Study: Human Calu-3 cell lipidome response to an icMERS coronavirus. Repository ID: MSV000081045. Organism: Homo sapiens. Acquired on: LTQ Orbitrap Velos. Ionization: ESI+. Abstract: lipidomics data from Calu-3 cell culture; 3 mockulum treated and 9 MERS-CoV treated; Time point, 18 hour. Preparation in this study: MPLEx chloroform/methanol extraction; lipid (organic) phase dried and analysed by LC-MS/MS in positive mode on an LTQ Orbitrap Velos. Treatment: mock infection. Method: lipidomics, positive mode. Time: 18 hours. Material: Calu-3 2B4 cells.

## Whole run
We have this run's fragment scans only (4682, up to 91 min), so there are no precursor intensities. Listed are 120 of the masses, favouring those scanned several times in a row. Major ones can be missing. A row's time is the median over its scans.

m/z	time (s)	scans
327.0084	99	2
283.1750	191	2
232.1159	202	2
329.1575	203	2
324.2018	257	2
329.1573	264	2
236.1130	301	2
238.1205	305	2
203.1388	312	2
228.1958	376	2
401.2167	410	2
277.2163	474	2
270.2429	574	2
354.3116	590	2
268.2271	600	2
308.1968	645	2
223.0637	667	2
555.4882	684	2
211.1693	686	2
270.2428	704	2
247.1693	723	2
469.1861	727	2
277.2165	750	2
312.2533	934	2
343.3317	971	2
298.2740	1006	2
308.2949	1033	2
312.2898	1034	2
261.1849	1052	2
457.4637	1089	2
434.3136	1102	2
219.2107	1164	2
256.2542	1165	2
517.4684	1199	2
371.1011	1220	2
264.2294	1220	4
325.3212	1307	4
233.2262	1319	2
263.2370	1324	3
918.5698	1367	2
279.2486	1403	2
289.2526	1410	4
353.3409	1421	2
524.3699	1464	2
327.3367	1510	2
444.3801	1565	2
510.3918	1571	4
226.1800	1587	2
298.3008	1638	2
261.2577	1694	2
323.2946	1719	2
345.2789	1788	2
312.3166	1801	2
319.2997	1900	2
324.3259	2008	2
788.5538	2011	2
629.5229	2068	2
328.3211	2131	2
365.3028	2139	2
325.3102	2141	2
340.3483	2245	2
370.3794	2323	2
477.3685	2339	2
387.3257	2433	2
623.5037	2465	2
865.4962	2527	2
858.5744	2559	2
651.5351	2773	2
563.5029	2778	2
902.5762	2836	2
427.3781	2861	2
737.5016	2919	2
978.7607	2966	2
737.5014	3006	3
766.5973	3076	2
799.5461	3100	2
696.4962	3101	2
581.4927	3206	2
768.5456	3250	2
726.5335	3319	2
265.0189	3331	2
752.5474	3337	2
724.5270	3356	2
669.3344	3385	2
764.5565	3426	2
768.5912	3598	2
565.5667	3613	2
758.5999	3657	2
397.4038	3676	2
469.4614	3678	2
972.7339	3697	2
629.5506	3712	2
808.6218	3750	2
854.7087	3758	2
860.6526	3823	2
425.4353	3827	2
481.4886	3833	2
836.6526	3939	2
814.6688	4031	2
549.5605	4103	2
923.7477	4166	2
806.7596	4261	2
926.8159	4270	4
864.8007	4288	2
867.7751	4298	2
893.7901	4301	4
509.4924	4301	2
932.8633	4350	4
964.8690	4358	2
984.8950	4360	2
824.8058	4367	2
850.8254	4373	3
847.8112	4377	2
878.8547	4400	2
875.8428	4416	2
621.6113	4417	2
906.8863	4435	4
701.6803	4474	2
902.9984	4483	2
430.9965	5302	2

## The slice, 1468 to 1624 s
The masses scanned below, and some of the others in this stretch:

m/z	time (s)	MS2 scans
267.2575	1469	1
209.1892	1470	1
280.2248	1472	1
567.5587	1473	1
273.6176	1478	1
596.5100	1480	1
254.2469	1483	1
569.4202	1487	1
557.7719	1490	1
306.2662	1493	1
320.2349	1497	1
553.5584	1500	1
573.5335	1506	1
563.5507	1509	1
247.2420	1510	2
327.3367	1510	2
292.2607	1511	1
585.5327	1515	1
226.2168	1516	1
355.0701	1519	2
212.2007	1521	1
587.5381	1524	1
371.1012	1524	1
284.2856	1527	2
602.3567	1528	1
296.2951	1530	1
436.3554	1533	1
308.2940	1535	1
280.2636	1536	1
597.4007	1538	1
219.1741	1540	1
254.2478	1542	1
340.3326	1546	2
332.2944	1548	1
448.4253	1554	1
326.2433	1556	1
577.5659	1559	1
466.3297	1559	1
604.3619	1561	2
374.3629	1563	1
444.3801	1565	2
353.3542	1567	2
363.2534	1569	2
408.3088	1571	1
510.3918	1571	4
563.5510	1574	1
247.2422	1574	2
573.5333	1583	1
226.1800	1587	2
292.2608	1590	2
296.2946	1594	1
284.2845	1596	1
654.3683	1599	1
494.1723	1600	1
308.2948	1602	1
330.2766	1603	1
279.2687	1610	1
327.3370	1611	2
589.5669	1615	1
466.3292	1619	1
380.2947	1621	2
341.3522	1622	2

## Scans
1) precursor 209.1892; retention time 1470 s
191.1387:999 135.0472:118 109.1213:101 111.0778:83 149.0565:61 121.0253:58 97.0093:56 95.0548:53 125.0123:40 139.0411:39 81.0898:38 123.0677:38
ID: Best ion formula, uncertain: C14H25O+. This scan alone may not settle the call. Much of the strong signal is not assigned to this ion.

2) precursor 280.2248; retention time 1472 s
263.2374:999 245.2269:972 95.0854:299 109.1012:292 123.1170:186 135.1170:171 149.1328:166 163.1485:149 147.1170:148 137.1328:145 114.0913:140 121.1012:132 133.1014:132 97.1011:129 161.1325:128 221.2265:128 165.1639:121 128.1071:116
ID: Fragments with one fitting formula: 128.1071 C7H14NO+, 114.0913 C6H12NO+, 97.1011 C7H13+.

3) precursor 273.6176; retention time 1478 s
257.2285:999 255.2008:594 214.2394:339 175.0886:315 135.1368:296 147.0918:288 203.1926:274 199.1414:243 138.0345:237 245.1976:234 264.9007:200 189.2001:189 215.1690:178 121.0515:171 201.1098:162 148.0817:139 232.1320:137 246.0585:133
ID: Unassigned.

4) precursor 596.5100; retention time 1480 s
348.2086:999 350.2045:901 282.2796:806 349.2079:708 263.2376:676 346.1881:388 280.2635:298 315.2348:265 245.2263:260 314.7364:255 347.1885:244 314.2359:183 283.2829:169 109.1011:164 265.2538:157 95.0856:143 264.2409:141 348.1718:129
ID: Fragments with one fitting formula: 109.1011 C8H13+, 95.0856 C7H11+.

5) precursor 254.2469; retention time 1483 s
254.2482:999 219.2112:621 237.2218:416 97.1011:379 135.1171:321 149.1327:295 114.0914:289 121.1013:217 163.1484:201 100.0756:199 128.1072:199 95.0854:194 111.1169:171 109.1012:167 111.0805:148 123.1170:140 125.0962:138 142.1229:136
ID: Likely formula C16H31NO ([M+H]+, ion C16H32NO+). Likely class: Fatty Acyls.
Peaks: 95.0854 = C7H11+ (loss of C9H21NO); 97.1011 = C7H13+ (loss of C9H19NO); 100.0756 = C5H10NO+ (loss of C11H22); 109.1012 = C8H13+ (loss of C8H19NO); 111.0805 = C7H11O+ (loss of C9H21N); 111.1169 = C8H15+ (loss of C8H17NO); 114.0914 = C6H12NO+ (loss of C10H20); 121.1013 = C9H13+; 123.1170 = C9H15+ (loss of C7H17NO); 125.0962 = C8H13O+ (loss of C8H19N); 128.1072 = C7H14NO+ (loss of C9H18); 135.1171 = C10H15+; 142.1229 = C8H16NO+ (loss of C8H16); 219.2112 = C16H27+ (loss of H2O + NH3); 237.2218 = C16H29O+ (loss of NH3); 254.2482 = C16H32NO+ precursor

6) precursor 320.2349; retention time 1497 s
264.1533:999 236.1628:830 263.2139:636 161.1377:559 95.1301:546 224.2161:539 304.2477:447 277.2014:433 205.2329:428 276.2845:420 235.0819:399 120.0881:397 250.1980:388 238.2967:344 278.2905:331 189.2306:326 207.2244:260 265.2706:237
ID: Best ion formula, uncertain: C18H35KNO+. This ion alone may not settle the call.

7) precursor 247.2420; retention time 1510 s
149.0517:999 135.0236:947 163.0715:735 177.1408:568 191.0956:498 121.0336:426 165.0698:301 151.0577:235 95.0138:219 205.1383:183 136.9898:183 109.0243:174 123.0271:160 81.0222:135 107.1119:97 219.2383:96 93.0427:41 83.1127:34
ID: Composition C18H31+; not identified further. This scan alone may not settle the call. Much of the strong signal is not assigned to this ion.

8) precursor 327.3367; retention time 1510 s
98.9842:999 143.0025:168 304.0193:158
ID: Composition C20H43N2O+; not identified further. This scan alone may not settle the call.

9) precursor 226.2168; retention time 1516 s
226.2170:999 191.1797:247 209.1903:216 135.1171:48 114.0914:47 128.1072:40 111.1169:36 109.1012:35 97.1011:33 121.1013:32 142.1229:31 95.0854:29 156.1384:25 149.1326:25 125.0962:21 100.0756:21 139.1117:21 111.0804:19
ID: Composition C14H28NO+; not identified further. Likely class: Fatty Acyls.
Peaks: 95.0854 = C7H11+ (loss of C7H17NO); 97.1011 = C7H13+ (loss of C7H15NO); 100.0756 = C5H10NO+ (loss of C9H18); 109.1012 = C8H13+ (loss of C6H15NO); 111.0804 = C7H11O+ (loss of C7H17N); 111.1169 = C8H15+ (loss of C6H13NO); 114.0914 = C6H12NO+ (loss of C8H16); 121.1013 = C9H13+; 125.0962 = C8H13O+ (loss of C6H15N); 128.1072 = C7H14NO+ (loss of C7H14); 139.1117 = C9H15O+ (loss of C5H13N); 142.1229 = C8H16NO+ (loss of C6H12); 149.1326 = C11H17+; 156.1384 = C9H18NO+ (loss of C5H10); 191.1797 = C14H23+ (loss of H2O + NH3); 209.1903 = C14H25O+ (loss of NH3); 226.2170 = C14H28NO+ precursor

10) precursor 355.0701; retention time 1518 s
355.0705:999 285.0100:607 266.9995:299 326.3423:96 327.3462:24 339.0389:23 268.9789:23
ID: Likely siloxane background ion.

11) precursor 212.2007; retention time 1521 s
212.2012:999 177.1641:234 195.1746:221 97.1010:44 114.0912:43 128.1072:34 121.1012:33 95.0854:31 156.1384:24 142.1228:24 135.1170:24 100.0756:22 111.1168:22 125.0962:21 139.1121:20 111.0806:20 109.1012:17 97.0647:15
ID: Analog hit: delta-Tridecalactone | CCCCCCCCC1CCCC(=O)O1 | [M+H]+ | delta -0.9840 | +HN -O. 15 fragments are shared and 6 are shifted. Ion C13H26NO+, neutral C13H25NO. Likely change: O replaced by NH (such as acid to amide). The link is tentative.
Peaks: 95.0854 = C7H11+ (loss of C6H15NO); 97.1010 = C7H13+ (loss of C6H13NO); 100.0756 = C5H10NO+ (loss of C8H16); 109.1012 = C8H13+ (loss of C5H13NO); 111.1168 = C8H15+ (loss of C5H11NO); 114.0912 = C6H12NO+ (loss of C7H14); 125.0962 = C8H13O+ (loss of C5H13N); 128.1072 = C7H14NO+ (loss of C6H12); 135.1170 = C10H15+; 139.1121 = C9H15O+ (loss of C4H11N); 142.1228 = C8H16NO+ (loss of C5H10); 156.1384 = C9H18NO+ (loss of C4H8); 177.1641 = C13H21+ (loss of H2O + NH3); 195.1746 = C13H23O+ (loss of NH3); 212.2012 = C13H26NO+ precursor

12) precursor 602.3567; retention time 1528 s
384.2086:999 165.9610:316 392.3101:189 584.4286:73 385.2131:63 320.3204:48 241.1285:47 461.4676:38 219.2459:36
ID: Composition C34H49N3NaO5+; not identified further. This scan alone may not settle the call.

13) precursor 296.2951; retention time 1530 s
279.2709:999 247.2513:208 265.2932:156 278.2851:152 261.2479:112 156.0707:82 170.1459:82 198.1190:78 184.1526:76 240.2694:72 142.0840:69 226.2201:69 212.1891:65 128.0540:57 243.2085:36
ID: Best ion formula, uncertain: C19H38NO+.

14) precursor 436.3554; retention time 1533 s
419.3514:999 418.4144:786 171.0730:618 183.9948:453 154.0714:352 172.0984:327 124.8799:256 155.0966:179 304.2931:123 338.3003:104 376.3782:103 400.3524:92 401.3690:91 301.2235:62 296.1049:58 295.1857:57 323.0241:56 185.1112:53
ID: Composition C23H51NO4P+; not identified further. This scan alone may not settle the call.

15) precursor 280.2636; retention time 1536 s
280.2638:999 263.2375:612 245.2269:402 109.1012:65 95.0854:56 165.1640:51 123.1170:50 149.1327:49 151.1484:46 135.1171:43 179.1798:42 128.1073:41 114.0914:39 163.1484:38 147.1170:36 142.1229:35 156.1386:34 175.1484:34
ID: Composition C18H34NO+; not identified further.
Peaks: 95.0854 = C7H11+ (loss of C11H23NO); 109.1012 = C8H13+ (loss of C10H21NO); 114.0914 = C6H12NO+ (loss of C12H22); 123.1170 = C9H15+ (loss of C9H19NO); 128.1073 = C7H14NO+ (loss of C11H20); 135.1171 = C10H15+ (loss of C8H19NO); 142.1229 = C8H16NO+ (loss of C10H18); 147.1170 = C11H15+; 149.1327 = C11H17+ (loss of C7H17NO); 151.1484 = C11H19+ (loss of C7H15NO); 156.1386 = C9H18NO+ (loss of C9H16); 163.1484 = C12H19+ (loss of C6H15NO); 165.1640 = C12H21+ (loss of C6H13NO); 179.1798 = C13H23+ (loss of C5H11NO); 245.2269 = C18H29+ (loss of H2O + NH3); 263.2375 = C18H31O+ (loss of NH3); 280.2638 = C18H34NO+ precursor

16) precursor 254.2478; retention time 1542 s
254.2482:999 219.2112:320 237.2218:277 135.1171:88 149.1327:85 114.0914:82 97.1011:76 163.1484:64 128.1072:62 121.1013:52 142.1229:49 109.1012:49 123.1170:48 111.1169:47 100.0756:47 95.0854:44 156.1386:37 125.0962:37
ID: Likely formula C16H31NO ([M+H]+, ion C16H32NO+). Likely class: Fatty Acyls.
Peaks: 95.0854 = C7H11+ (loss of C9H21NO); 97.1011 = C7H13+ (loss of C9H19NO); 100.0756 = C5H10NO+ (loss of C11H22); 109.1012 = C8H13+ (loss of C8H19NO); 111.1169 = C8H15+ (loss of C8H17NO); 114.0914 = C6H12NO+ (loss of C10H20); 121.1013 = C9H13+; 123.1170 = C9H15+ (loss of C7H17NO); 125.0962 = C8H13O+ (loss of C8H19N); 128.1072 = C7H14NO+ (loss of C9H18); 135.1171 = C10H15+; 142.1229 = C8H16NO+ (loss of C8H16); 156.1386 = C9H18NO+ (loss of C7H14); 219.2112 = C16H27+ (loss of H2O + NH3); 237.2218 = C16H29O+ (loss of NH3); 254.2482 = C16H32NO+ precursor

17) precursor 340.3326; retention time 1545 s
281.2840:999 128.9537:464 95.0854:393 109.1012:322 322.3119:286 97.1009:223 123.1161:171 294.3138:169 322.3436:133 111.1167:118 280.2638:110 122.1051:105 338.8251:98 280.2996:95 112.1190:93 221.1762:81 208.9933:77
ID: Fragments with one fitting formula: 111.1167 C8H15+, 109.1012 C8H13+, 97.1009 C7H13+, 95.0854 C7H11+.

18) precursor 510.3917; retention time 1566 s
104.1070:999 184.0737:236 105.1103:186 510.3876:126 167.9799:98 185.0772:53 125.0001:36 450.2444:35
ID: LPC O-18:0, C26H56NO6P, [M+H]+ (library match).
Peaks: 104.1070 = C5H14NO+; 125.0001 = C2H6O4P+; 184.0737 = C5H15NO4P+; 510.3876 = C26H57NO6P+ precursor

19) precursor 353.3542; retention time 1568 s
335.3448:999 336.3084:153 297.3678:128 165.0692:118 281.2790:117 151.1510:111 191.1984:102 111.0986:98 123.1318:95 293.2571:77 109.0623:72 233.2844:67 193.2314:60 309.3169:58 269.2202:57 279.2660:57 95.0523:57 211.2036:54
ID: Best ion formula, uncertain: C22H45N2O+. This scan alone may not settle the call.

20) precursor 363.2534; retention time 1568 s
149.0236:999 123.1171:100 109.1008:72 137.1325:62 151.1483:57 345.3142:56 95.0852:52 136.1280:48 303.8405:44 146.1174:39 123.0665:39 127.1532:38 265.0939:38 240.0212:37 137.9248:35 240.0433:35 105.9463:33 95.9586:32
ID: [M+H]+ of C22H34O4; a weak lead is Diheptyl phthalate, CCCCCCCOC(=O)c1ccccc1C(=O)OCCCCCCC or something close to it. Likely class: Benzene and substituted derivatives. This scan alone may not settle the call.
Peaks: 95.0852 = C7H11+; 109.1008 = C8H13+; 123.1171 = C9H15+; 137.1325 = C10H17+; 149.0236 = C8H5O3+; 151.1483 = C11H19+
Ranked candidates for C22H34O4 [M+H]+: Diheptyl phthalate, CCCCCCCOC(=O)c1ccccc1C(=O)OCCCCCCC, p=0.28; Diisoheptyl phthalate, CC(C)CCCCOC(=O)c1ccccc1C(=O)OCCCCC(C)C, p=0.07; none of these, p=0.65

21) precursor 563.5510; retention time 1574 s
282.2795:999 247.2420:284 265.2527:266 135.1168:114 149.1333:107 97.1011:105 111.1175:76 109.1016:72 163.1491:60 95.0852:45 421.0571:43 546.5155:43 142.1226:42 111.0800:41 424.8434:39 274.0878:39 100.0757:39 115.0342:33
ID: Composition C36H71N2O2+; not identified further. Likely class: Fatty Acyls.
Peaks: 95.0852 = C7H11+; 97.1011 = C7H13+; 109.1016 = C8H13+; 111.0800 = C7H11O+; 111.1175 = C8H15+; 135.1168 = C10H15+; 142.1226 = C8H16NO+; 149.1333 = C11H17+; 163.1491 = C12H19+; 247.2420 = C18H31+; 265.2527 = C18H33O+; 282.2795 = C18H36NO+

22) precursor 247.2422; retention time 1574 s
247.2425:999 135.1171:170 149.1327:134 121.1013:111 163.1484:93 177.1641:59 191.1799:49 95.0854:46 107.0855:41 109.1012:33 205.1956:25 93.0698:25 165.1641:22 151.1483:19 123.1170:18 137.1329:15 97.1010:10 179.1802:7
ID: Composition C18H31+; not identified further. Possibly formed in the source.
Peaks: 93.0698 = C7H9+ (loss of C11H22); 95.0854 = C7H11+ (loss of C11H20); 97.1010 = C7H13+ (loss of C11H18); 107.0855 = C8H11+ (loss of C10H20); 109.1012 = C8H13+ (loss of C10H18); 121.1013 = C9H13+ (loss of C9H18); 123.1170 = C9H15+ (loss of C9H16); 135.1171 = C10H15+ (loss of C8H16); 137.1329 = C10H17+ (loss of C8H14); 149.1327 = C11H17+ (loss of C7H14); 151.1483 = C11H19+ (loss of C7H12); 163.1484 = C12H19+ (loss of C6H12); 165.1641 = C12H21+ (loss of C6H10); 177.1641 = C13H21+ (loss of C5H10); 179.1802 = C13H23+ (loss of C5H8); 191.1799 = C14H23+ (loss of C4H8); 205.1956 = C15H25+ (loss of C3H6); 247.2425 = C18H31+ precursor

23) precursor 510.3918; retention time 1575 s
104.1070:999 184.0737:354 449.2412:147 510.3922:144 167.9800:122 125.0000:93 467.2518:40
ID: LPC O-18:0, C26H56NO6P, [M+H]+ (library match). Belongs to ether lysophosphatidylcholine.
Peaks: 104.1070 = C5H14NO+; 125.0000 = C2H6O4P+; 184.0737 = C5H15NO4P+; 510.3922 = C26H57NO6P+ precursor

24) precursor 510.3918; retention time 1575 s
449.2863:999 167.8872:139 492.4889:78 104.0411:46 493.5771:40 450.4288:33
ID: Best ion formula, uncertain: C26H57NO6P+. Much of the strong signal is not assigned to this ion.

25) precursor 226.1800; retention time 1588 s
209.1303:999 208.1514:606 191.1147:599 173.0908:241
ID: Best ion formula, uncertain: C13H24NO2+. This scan alone may not settle the call. Much of the strong signal is not assigned to this ion.

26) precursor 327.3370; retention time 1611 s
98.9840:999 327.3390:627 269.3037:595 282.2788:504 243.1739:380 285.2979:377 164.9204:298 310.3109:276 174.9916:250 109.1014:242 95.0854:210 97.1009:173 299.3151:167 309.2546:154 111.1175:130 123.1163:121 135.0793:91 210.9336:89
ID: Neutral losses: NH3 to 310.3109, C2H7N to 282.2788. Fragments with one fitting formula: 111.1175 C8H15+, 109.1014 C8H13+, 97.1009 C7H13+, 95.0854 C7H11+.

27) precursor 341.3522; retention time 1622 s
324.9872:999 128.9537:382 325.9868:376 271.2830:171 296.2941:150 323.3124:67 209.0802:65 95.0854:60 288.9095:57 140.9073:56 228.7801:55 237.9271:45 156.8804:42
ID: Neutral losses: C2H7N to 296.2941. Fragments with one fitting formula: 95.0854 C7H11+.

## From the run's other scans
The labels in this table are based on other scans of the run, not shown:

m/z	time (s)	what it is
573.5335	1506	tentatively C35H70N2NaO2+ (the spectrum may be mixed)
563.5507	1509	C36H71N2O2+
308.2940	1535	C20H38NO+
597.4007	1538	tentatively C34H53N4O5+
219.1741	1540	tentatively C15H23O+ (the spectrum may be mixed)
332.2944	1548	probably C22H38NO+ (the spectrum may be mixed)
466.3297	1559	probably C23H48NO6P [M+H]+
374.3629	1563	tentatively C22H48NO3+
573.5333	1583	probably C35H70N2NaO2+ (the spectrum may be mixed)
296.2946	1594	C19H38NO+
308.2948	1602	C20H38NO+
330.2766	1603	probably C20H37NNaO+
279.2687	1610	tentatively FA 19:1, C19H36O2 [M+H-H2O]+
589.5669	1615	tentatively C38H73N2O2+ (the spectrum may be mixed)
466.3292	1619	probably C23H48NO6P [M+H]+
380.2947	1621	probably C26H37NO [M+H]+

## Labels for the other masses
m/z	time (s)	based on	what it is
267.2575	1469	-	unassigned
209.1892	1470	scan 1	tentatively C14H25O+ (the spectrum may be mixed)
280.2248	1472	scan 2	unassigned
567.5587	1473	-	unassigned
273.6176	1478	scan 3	unassigned
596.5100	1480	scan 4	unassigned
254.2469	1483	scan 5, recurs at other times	probably C16H31NO [M+H]+ (perhaps background, or a peak's tail)
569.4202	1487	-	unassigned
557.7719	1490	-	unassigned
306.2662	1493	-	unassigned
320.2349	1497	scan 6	tentatively C18H35KNO+
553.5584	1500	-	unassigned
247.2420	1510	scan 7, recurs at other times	probably C18H31+ (the spectrum may be mixed) (perhaps background, or a peak's tail)
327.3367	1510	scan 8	probably C20H43N2O+
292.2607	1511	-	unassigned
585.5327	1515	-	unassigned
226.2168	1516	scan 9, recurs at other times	C14H28NO+ (perhaps background, or a peak's tail)
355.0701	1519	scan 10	probably a siloxane background ion
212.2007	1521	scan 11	probably C13H25NO [M+H]+
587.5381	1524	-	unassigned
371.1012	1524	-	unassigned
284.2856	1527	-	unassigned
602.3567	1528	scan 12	probably C34H49N3NaO5+
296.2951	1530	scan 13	tentatively C19H38NO+
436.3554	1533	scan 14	probably C23H51NO4P+
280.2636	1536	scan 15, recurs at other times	C18H34NO+ (perhaps background, or a peak's tail)
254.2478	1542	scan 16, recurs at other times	probably C16H31NO [M+H]+ (perhaps background, or a peak's tail)
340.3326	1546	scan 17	unassigned
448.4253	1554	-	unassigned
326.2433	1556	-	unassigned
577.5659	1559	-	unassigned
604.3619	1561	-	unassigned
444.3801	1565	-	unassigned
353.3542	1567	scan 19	tentatively C22H45N2O+
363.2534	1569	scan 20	tentatively Diheptyl phthalate or an isomer, C22H34O4 [M+H]+, usually a lab contaminant
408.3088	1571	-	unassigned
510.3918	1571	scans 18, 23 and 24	putatively LPC O-18:0, C26H56NO6P [M+H]+
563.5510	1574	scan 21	C36H71N2O2+
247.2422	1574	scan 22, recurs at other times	C18H31+ (perhaps background, or a peak's tail)
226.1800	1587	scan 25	tentatively C13H24NO2+ (the spectrum may be mixed)
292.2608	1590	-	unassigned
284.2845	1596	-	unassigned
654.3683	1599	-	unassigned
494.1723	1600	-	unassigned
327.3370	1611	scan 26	unassigned
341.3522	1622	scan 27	unassigned